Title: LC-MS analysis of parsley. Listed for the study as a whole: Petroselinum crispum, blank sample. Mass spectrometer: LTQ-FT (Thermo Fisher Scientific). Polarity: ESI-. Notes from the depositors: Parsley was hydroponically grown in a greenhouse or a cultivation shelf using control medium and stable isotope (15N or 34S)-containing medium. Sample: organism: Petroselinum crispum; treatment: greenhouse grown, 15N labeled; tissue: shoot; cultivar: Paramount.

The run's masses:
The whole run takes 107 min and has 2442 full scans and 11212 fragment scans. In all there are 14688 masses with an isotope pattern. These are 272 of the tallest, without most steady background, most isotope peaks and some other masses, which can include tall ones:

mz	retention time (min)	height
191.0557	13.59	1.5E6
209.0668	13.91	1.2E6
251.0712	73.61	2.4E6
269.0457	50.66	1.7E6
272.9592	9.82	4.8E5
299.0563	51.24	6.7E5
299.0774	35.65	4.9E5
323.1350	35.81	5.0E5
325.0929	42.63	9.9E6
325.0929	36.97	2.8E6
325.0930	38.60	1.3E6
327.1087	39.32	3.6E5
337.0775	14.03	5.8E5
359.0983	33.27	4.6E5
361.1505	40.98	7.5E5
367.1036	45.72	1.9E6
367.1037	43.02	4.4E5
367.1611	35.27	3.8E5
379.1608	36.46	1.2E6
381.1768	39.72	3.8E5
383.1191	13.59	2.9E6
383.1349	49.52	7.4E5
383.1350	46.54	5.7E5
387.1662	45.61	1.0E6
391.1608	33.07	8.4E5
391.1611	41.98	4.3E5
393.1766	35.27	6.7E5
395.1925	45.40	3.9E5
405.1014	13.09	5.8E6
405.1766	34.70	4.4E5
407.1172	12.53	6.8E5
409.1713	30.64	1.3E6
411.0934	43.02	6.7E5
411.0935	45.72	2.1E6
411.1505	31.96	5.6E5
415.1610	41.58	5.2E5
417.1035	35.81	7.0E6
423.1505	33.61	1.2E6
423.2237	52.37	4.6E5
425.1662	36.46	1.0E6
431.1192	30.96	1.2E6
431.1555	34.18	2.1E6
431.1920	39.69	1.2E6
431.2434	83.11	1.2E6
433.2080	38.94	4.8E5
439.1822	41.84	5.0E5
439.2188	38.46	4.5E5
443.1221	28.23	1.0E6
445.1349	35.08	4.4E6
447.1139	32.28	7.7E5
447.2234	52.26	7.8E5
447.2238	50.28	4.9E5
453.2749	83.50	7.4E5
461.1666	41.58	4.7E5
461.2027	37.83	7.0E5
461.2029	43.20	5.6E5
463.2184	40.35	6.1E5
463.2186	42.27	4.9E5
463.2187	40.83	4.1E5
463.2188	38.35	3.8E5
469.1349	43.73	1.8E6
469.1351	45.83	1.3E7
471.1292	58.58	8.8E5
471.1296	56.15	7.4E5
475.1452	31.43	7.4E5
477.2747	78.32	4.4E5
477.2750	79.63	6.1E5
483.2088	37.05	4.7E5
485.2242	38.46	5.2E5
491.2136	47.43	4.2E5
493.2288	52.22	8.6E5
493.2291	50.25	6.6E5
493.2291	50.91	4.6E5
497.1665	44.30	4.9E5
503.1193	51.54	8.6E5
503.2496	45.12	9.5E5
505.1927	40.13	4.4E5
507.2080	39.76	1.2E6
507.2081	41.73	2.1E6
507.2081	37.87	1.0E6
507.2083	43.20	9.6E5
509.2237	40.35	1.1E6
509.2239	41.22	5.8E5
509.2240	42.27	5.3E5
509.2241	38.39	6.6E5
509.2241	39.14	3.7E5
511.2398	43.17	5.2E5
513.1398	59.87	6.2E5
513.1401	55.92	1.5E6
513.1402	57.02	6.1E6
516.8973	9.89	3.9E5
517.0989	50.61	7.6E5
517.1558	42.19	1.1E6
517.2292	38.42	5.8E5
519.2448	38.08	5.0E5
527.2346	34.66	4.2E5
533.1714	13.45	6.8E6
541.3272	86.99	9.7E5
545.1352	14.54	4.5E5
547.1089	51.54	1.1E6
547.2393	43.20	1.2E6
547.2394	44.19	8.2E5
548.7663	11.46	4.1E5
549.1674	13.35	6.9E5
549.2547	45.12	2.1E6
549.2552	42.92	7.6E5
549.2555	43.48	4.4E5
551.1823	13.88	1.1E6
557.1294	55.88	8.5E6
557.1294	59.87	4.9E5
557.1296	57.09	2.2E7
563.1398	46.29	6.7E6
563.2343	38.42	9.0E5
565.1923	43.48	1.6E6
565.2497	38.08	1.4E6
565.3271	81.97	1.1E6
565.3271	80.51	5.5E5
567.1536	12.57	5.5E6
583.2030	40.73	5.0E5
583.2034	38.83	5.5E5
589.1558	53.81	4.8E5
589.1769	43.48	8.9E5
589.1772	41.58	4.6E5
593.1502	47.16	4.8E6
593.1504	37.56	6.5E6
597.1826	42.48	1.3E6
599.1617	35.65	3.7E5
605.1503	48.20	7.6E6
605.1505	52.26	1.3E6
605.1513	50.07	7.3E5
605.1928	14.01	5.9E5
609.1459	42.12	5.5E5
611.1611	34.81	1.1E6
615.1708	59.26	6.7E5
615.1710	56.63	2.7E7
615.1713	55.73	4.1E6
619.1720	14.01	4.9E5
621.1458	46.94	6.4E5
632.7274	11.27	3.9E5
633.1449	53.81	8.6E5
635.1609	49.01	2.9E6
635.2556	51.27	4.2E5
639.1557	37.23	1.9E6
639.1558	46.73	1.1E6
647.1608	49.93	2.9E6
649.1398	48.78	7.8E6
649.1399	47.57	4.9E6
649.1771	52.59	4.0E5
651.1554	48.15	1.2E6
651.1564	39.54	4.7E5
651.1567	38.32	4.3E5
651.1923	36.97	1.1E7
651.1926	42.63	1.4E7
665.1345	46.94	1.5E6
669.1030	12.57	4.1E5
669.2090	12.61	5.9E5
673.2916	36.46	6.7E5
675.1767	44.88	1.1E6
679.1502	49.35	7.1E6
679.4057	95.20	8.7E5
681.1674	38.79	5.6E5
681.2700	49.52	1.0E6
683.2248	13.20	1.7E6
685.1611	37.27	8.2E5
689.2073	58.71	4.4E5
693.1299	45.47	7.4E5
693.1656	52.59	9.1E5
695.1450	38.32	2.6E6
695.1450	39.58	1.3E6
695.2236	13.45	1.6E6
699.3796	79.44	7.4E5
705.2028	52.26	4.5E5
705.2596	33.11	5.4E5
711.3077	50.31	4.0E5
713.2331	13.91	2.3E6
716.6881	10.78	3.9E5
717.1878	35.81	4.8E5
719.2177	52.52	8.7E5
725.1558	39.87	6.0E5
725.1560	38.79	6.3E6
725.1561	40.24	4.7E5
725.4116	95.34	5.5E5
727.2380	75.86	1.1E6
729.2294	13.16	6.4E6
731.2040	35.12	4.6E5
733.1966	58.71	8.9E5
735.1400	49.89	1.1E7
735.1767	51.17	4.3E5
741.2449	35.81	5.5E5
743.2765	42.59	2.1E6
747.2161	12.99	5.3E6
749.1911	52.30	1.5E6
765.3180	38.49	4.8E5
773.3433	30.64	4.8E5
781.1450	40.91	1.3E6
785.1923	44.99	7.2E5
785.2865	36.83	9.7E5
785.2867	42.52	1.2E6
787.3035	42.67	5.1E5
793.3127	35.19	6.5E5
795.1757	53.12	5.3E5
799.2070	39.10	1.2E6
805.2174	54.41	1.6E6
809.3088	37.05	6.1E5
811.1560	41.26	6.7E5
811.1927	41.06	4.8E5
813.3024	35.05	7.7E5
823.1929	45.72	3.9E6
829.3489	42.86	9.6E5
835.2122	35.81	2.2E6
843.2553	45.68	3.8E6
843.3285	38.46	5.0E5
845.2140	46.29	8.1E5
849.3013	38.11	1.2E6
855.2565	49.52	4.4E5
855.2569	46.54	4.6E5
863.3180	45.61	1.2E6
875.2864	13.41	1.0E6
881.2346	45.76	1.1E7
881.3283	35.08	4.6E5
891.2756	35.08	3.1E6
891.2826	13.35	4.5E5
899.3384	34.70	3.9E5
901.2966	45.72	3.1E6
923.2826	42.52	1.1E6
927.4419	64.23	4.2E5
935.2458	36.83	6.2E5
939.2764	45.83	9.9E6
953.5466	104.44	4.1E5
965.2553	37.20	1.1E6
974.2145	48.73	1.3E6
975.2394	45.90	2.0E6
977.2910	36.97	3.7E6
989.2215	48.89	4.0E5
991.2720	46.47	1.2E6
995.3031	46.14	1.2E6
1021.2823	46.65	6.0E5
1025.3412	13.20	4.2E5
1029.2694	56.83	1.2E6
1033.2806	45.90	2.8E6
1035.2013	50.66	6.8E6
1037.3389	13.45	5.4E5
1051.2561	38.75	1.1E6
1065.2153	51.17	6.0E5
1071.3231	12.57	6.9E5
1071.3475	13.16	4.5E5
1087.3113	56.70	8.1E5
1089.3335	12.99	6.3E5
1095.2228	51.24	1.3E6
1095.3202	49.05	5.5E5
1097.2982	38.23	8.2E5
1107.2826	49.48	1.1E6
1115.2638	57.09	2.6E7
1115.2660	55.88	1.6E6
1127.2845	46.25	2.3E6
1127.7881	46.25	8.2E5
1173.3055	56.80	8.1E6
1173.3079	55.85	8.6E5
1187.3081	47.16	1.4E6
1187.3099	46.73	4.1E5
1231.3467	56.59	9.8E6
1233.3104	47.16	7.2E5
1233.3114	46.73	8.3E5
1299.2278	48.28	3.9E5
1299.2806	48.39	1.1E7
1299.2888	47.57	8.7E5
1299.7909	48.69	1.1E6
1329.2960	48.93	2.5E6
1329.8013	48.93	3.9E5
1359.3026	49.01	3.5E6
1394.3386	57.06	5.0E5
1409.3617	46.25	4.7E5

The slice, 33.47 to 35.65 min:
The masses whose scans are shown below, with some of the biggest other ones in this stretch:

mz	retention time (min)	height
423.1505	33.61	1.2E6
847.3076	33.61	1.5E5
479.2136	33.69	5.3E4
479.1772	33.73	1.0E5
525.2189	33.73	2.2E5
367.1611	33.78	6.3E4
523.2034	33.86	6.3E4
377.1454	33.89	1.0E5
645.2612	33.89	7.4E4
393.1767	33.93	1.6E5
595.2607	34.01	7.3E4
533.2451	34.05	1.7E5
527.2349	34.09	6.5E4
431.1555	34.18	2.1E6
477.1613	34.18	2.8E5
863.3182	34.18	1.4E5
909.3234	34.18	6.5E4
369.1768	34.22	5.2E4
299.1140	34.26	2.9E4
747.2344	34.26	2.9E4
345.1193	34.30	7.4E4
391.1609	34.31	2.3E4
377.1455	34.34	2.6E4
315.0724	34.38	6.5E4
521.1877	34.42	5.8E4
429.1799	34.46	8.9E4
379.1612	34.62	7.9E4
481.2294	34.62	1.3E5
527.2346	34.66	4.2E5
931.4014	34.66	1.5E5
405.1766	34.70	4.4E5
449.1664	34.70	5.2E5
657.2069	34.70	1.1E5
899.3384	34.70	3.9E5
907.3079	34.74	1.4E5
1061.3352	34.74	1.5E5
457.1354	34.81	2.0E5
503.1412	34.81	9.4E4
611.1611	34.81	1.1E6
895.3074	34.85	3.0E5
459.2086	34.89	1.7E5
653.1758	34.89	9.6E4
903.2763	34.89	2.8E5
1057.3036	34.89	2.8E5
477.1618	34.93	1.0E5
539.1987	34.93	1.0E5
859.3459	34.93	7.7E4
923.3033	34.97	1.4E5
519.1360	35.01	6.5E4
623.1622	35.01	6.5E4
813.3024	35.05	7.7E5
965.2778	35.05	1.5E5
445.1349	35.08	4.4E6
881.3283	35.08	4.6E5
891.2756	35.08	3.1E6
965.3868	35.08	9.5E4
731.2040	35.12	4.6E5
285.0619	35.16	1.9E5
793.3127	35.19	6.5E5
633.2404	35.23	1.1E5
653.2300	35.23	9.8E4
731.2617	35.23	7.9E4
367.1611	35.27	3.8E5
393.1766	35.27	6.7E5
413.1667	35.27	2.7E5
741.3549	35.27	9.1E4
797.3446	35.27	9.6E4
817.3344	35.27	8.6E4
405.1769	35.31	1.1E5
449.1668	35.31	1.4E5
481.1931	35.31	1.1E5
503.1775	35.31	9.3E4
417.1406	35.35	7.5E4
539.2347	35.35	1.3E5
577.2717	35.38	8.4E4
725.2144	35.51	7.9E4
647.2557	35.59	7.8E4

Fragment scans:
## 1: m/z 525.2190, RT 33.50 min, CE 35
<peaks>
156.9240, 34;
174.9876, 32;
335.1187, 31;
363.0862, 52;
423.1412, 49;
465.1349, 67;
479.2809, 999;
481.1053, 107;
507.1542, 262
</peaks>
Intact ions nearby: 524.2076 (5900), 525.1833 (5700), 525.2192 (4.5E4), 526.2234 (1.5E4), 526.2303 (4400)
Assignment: Tentative composition C22H37O14-. This scan alone may not settle the call. Some main peaks are unassigned, so the spectrum may be mixed.

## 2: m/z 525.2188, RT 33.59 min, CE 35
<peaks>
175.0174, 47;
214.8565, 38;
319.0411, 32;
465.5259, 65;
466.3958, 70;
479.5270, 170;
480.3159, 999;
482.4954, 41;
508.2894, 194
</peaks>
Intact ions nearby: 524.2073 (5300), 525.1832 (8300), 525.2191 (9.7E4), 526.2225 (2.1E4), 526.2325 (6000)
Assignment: Tentative composition C22H37O14-. This scan alone may not settle the call. Some main peaks are unassigned, so the spectrum may be mixed.

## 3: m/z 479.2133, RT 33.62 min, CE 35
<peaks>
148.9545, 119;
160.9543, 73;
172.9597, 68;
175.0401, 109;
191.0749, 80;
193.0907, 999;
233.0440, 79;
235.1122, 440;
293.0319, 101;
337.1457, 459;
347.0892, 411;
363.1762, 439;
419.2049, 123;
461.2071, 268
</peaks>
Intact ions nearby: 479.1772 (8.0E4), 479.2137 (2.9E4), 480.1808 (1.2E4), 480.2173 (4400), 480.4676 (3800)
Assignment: Tentative composition C21H35O12-. This ion alone may not settle the call. Some main peaks are unassigned, so the spectrum may be mixed. The spectrum may be mixed.

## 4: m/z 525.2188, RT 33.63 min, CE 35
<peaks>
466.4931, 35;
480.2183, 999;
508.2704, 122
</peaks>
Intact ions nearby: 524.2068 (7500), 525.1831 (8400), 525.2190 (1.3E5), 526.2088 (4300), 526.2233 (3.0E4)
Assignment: Tentative composition C22H37O14-. This scan alone may not settle the call.

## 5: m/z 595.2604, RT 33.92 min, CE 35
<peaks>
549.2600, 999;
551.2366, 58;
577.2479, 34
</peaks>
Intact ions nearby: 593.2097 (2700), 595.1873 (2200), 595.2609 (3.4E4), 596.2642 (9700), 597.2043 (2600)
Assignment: Tentative composition C26H43O15-.

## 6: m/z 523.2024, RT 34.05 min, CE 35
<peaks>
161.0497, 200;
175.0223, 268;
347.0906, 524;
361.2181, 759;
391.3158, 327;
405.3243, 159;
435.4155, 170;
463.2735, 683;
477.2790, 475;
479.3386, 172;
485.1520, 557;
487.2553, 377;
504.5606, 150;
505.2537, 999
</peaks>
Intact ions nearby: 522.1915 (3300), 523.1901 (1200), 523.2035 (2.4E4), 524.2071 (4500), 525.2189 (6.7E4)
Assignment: Tentative composition C22H35O14-. This scan alone may not settle the call. Some main peaks are unassigned, so the spectrum may be mixed.

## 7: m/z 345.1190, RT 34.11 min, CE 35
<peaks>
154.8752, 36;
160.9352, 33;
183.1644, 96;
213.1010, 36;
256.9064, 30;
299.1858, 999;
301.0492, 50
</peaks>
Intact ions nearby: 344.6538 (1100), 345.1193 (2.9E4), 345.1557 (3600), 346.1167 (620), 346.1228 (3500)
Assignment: Tentative composition C15H21O9-. This scan alone may not settle the call. Some main peaks are unassigned, so the spectrum may be mixed.

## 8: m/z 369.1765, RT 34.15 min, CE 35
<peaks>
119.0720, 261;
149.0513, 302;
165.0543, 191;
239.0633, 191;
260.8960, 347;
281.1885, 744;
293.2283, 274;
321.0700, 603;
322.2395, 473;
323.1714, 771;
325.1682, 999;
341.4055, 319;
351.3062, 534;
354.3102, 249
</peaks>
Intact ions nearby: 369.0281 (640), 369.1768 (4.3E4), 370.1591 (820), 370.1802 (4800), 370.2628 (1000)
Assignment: Mass differences fit CH2O2 to 323.1714.

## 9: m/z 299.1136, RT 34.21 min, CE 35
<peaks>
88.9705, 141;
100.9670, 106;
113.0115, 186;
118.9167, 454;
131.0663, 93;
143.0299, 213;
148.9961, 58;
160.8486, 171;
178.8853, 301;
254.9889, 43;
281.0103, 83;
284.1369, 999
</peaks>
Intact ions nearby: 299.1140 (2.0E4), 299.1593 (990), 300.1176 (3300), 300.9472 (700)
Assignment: Tentative composition C14H19O7-. This scan alone may not settle the call. Some main peaks are unassigned, so the spectrum may be mixed.

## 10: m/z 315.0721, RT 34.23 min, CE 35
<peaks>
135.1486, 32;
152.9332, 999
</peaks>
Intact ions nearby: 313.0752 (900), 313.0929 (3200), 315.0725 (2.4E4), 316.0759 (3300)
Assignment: Tentative composition C15H12FN4OS-. This scan alone may not settle the call. Some main peaks are unassigned, so the spectrum may be mixed.

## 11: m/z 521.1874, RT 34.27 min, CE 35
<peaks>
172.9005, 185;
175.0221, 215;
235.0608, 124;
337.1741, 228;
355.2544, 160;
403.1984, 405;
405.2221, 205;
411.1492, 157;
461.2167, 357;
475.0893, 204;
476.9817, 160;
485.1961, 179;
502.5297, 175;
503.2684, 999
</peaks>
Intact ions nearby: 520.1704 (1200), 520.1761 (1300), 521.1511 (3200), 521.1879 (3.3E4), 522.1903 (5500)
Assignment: Tentative composition C22H33O14-. Some main peaks are unassigned, so the spectrum may be mixed.

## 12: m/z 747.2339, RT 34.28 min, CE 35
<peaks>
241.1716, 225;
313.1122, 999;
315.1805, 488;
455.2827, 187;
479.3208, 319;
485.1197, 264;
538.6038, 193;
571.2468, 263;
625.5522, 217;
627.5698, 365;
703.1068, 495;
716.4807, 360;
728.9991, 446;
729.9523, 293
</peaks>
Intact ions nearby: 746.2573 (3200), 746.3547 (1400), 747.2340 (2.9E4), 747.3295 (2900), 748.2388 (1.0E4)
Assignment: Tentative composition C32H43O20-. This scan alone may not settle the call. Some main peaks are unassigned, so the spectrum may be mixed.

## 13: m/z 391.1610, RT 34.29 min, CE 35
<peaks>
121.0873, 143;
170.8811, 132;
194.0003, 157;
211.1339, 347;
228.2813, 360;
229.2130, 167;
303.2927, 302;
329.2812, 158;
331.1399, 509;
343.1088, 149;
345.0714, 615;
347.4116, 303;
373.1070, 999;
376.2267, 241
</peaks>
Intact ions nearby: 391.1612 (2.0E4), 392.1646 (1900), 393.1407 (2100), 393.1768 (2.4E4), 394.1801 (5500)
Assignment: Mass differences fit C2H4O2 to 331.1399.

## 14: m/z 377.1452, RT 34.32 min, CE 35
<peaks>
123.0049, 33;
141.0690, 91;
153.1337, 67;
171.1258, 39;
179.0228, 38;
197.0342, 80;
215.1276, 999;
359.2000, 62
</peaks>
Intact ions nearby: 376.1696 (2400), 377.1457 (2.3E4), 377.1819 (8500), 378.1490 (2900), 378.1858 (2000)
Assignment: Tentative composition C16H25O10-. This ion alone may not settle the call.

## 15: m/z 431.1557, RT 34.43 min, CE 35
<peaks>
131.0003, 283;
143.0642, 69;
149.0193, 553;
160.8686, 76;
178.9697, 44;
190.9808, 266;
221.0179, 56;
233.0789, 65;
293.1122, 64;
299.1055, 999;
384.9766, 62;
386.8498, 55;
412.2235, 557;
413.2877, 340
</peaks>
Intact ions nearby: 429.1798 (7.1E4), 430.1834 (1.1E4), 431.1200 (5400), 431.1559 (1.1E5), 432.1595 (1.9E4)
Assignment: Tentative composition C19H27O11-. This ion alone may not settle the call. Some main peaks are unassigned, so the spectrum may be mixed.

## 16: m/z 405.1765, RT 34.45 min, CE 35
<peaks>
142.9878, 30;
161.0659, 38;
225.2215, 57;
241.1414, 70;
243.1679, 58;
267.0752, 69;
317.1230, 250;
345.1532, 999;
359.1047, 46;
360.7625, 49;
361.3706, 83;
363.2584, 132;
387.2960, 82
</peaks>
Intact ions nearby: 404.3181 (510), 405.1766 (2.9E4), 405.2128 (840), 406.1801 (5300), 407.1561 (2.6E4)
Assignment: Tentative composition C18H29O10-.

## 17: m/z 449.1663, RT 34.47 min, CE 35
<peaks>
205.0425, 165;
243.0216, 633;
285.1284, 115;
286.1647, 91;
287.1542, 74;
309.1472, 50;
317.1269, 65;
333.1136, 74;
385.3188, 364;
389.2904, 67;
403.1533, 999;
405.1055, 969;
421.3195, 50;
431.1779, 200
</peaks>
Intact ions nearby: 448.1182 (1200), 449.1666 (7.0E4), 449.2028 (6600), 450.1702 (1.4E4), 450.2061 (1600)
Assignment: Tentative composition C19H29O12-. This scan alone may not settle the call. Some main peaks are unassigned, so the spectrum may be mixed.

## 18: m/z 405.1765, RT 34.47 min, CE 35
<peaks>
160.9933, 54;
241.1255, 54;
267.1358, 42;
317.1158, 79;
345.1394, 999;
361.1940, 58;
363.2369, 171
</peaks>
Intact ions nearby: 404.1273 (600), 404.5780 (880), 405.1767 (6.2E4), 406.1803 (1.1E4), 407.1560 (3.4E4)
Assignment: Tentative composition C18H29O10-. This scan alone may not settle the call. Some main peaks are unassigned, so the spectrum may be mixed.

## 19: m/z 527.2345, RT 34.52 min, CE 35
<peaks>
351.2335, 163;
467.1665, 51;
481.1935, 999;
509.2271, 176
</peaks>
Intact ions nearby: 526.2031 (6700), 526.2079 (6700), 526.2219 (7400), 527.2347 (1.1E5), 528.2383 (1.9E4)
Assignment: Tentative composition C22H39O14-. This scan alone may not settle the call.
Assigned peaks: 481.1935 C20H33O13- (C2H6O lost)

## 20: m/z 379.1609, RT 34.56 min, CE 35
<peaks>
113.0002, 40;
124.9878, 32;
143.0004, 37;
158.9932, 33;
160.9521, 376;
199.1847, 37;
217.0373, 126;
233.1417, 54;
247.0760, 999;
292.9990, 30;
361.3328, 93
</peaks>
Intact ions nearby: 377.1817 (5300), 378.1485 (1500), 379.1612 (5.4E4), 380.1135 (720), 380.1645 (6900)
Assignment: Tentative composition C16H27O10-. Some main peaks are unassigned, so the spectrum may be mixed.

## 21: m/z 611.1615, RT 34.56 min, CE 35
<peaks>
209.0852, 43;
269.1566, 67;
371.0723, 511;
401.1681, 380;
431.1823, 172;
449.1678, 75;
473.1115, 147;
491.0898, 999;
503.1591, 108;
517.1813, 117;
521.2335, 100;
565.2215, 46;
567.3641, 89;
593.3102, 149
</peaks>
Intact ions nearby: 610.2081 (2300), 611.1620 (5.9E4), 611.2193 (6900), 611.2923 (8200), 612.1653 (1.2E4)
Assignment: Tentative composition C27H31O16-. This scan alone may not settle the call. Some main peaks are unassigned, so the spectrum may be mixed.

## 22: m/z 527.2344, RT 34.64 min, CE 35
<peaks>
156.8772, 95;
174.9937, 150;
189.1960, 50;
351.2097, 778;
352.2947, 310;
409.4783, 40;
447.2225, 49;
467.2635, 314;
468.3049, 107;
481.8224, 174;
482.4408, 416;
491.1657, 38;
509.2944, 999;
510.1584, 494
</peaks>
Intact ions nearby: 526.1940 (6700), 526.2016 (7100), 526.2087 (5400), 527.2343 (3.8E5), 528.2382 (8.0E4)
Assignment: Tentative composition C22H39O14-. Some main peaks are unassigned, so the spectrum may be mixed.

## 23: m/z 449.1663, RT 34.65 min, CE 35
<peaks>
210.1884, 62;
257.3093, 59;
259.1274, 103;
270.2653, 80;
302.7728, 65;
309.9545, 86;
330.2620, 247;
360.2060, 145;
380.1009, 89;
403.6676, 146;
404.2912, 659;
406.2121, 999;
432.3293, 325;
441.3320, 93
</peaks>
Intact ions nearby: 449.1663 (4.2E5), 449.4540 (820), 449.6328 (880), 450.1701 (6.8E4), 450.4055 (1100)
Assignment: Tentative composition C19H29O12-. This scan alone may not settle the call. Some main peaks are unassigned, so the spectrum may be mixed.

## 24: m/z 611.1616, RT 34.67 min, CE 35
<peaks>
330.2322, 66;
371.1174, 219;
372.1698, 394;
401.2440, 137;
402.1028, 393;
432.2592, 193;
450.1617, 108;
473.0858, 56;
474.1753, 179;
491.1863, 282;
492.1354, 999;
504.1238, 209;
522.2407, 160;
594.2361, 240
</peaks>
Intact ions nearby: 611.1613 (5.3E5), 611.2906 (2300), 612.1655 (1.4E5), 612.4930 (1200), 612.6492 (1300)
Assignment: Tentative composition C27H31O16-. This scan alone may not settle the call. Some main peaks are unassigned, so the spectrum may be mixed.

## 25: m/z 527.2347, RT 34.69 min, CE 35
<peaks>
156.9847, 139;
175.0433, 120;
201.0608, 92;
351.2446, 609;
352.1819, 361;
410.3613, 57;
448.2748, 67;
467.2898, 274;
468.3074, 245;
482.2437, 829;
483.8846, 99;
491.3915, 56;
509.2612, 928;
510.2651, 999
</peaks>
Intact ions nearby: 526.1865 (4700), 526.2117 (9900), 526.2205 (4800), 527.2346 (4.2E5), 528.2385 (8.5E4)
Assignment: Tentative composition C22H39O14-. This scan alone may not settle the call. Some main peaks are unassigned, so the spectrum may be mixed.

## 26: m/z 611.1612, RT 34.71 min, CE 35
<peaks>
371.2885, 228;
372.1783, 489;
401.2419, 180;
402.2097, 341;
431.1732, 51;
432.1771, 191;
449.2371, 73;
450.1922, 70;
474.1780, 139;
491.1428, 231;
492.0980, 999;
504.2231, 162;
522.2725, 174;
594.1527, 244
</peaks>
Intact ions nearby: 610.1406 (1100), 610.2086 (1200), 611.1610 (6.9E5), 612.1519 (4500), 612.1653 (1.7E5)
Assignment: Tentative composition C27H31O16-. This scan alone may not settle the call. Some main peaks are unassigned, so the spectrum may be mixed.

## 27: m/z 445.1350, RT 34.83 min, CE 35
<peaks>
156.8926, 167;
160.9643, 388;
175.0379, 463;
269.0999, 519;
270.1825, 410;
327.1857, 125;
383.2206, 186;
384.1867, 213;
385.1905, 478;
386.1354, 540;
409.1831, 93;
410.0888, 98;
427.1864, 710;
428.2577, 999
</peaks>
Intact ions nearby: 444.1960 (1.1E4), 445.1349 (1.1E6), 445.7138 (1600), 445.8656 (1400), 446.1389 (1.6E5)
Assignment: Tentative composition C19H25O12-. This scan alone may not settle the call. Some main peaks are unassigned, so the spectrum may be mixed.

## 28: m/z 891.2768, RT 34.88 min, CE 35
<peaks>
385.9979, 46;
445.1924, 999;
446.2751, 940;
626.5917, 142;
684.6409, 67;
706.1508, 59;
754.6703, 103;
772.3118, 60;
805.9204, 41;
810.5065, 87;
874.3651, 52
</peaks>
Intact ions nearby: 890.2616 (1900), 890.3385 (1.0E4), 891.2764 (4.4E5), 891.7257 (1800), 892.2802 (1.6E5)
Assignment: Tentative composition C38H51O24-. This scan alone may not settle the call. Some main peaks are unassigned, so the spectrum may be mixed.

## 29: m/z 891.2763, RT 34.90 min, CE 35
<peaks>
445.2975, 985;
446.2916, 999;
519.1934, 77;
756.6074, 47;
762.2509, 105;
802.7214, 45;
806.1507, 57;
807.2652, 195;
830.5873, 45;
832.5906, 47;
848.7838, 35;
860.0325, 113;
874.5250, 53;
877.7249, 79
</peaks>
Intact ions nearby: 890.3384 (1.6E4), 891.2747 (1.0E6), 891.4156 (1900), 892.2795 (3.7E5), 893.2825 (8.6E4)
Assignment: Tentative composition C38H51O24-. This scan alone may not settle the call.

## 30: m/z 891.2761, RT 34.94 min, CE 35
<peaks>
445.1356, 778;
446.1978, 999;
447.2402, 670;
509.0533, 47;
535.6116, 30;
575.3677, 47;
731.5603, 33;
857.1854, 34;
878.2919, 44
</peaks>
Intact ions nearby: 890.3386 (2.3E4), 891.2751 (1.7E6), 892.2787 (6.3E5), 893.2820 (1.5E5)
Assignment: Tentative composition C38H51O24-. This scan alone may not settle the call.
Assigned peaks: 445.1356 C19H25O12-; 447.2402 C25H35O7-

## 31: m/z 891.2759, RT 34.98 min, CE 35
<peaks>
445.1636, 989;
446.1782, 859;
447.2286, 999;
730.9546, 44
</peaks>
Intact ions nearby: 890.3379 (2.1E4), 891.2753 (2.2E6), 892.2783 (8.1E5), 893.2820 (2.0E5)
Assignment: Tentative composition C38H51O24-. This scan alone may not settle the call.

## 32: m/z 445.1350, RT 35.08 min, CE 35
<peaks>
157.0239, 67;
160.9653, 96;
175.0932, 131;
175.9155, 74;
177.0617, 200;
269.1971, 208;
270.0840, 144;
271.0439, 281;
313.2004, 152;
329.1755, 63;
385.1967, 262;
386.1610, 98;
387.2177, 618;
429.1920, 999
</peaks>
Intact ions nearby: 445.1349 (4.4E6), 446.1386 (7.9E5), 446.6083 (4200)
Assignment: Comes out with scan 30, whose fragments include this mass, so it may be a piece broken off in the ion source. From this scan alone: Tentative composition C19H25O12-. This scan alone may not settle the call. Some main peaks are unassigned, so the spectrum may be mixed.

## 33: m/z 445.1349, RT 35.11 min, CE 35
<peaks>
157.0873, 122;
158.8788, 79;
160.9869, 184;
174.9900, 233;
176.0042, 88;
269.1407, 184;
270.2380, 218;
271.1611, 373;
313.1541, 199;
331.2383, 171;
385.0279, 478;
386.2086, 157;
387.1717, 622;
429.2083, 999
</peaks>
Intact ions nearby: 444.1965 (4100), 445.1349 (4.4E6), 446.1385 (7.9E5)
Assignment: Elutes with scan 30, whose fragments include this mass, so it may be a piece broken off in the ion source. From this scan alone: Tentative composition C19H25O12-. This scan alone may not settle the call. Some main peaks are unassigned, so the spectrum may be mixed.

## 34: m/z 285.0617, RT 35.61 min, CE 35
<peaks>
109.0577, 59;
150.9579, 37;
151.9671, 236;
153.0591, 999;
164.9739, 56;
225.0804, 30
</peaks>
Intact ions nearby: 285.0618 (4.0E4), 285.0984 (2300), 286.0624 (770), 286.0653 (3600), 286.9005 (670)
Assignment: C10H13ClF3N2O2- fits the precursor's mass; [M-H]- of C10H14ClF3N2O2. Structure not assigned.
Assigned peaks: 109.0577 C3H7F2N2-; 153.0591 C5H11ClFN2-

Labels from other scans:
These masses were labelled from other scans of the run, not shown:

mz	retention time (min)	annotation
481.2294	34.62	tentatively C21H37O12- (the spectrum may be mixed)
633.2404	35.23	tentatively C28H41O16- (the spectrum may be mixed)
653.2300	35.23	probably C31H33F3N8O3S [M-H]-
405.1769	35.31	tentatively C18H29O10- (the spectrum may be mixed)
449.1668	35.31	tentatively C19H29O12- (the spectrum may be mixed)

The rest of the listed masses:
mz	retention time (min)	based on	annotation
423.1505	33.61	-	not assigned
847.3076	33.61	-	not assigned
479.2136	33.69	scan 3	tentatively C21H35O12- (the spectrum may be mixed)
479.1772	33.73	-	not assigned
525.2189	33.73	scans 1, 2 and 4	tentatively C22H37O14- (the spectrum may be mixed)
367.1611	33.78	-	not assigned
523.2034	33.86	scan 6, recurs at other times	tentatively C22H35O14- (the spectrum may be mixed) (perhaps background, or a peak's tail)
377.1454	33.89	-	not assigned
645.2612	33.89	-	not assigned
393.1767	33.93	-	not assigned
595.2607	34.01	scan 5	tentatively C26H43O15-
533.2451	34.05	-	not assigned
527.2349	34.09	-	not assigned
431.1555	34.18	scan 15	tentatively C19H27O11- (the spectrum may be mixed), which with 477.1613 and 863.3182 fits [M-H]- of C19H28O11
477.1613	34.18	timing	probably [M+HCOO]- of the molecule that gives 431.1555 (tentatively C19H28O11)
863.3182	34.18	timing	probably [2M-H]- of the molecule that gives 431.1555 (tentatively C19H28O11)
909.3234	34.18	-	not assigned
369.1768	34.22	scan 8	not assigned
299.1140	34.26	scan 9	tentatively C14H19O7- (the spectrum may be mixed)
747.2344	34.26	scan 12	tentatively C32H43O20- (the spectrum may be mixed)
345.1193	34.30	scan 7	tentatively C15H21O9- (the spectrum may be mixed)
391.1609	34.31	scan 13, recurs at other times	not assigned (perhaps background, or a peak's tail)
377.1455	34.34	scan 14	tentatively C16H25O10-
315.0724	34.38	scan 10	tentatively C15H12FN4OS- (the spectrum may be mixed)
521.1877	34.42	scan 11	tentatively C22H33O14- (the spectrum may be mixed)
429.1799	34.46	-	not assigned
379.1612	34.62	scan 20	tentatively C16H27O10- (the spectrum may be mixed)
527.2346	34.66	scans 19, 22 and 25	tentatively C22H39O14-
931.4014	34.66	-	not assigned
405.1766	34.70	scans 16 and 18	tentatively C18H29O10-
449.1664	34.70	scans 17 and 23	tentatively C19H29O12- (the spectrum may be mixed)
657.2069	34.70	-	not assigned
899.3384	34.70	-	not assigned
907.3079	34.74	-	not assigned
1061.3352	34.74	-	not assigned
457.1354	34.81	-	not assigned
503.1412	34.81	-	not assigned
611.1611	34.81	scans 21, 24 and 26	tentatively C27H31O16- (the spectrum may be mixed)
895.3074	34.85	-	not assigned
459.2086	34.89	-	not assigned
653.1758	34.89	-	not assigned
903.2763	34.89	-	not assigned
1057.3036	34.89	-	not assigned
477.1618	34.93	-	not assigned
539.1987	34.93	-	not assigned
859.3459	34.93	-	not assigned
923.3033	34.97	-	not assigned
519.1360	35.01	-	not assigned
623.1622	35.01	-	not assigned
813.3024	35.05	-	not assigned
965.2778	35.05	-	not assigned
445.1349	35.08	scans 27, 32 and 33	tentatively C19H25O12- (the spectrum may be mixed)
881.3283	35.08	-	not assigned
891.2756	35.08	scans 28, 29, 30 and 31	tentatively C38H51O24- (the spectrum may be mixed)
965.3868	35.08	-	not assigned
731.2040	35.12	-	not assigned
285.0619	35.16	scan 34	probably C10H14ClF3N2O2 [M-H]-
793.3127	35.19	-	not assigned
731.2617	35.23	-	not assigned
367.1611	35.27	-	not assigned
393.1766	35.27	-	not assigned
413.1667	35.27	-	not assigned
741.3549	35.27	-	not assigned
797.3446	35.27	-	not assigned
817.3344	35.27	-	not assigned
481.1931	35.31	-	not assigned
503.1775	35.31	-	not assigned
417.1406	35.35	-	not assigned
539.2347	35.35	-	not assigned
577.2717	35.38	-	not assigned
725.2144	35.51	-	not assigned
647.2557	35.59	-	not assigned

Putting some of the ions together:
- At 34.18 min, 3 masses probably come from one molecule, C19H28O11: 431.1555 [M-H]-, 477.1613 [M+HCOO]- and 863.3182 [2M-H]-.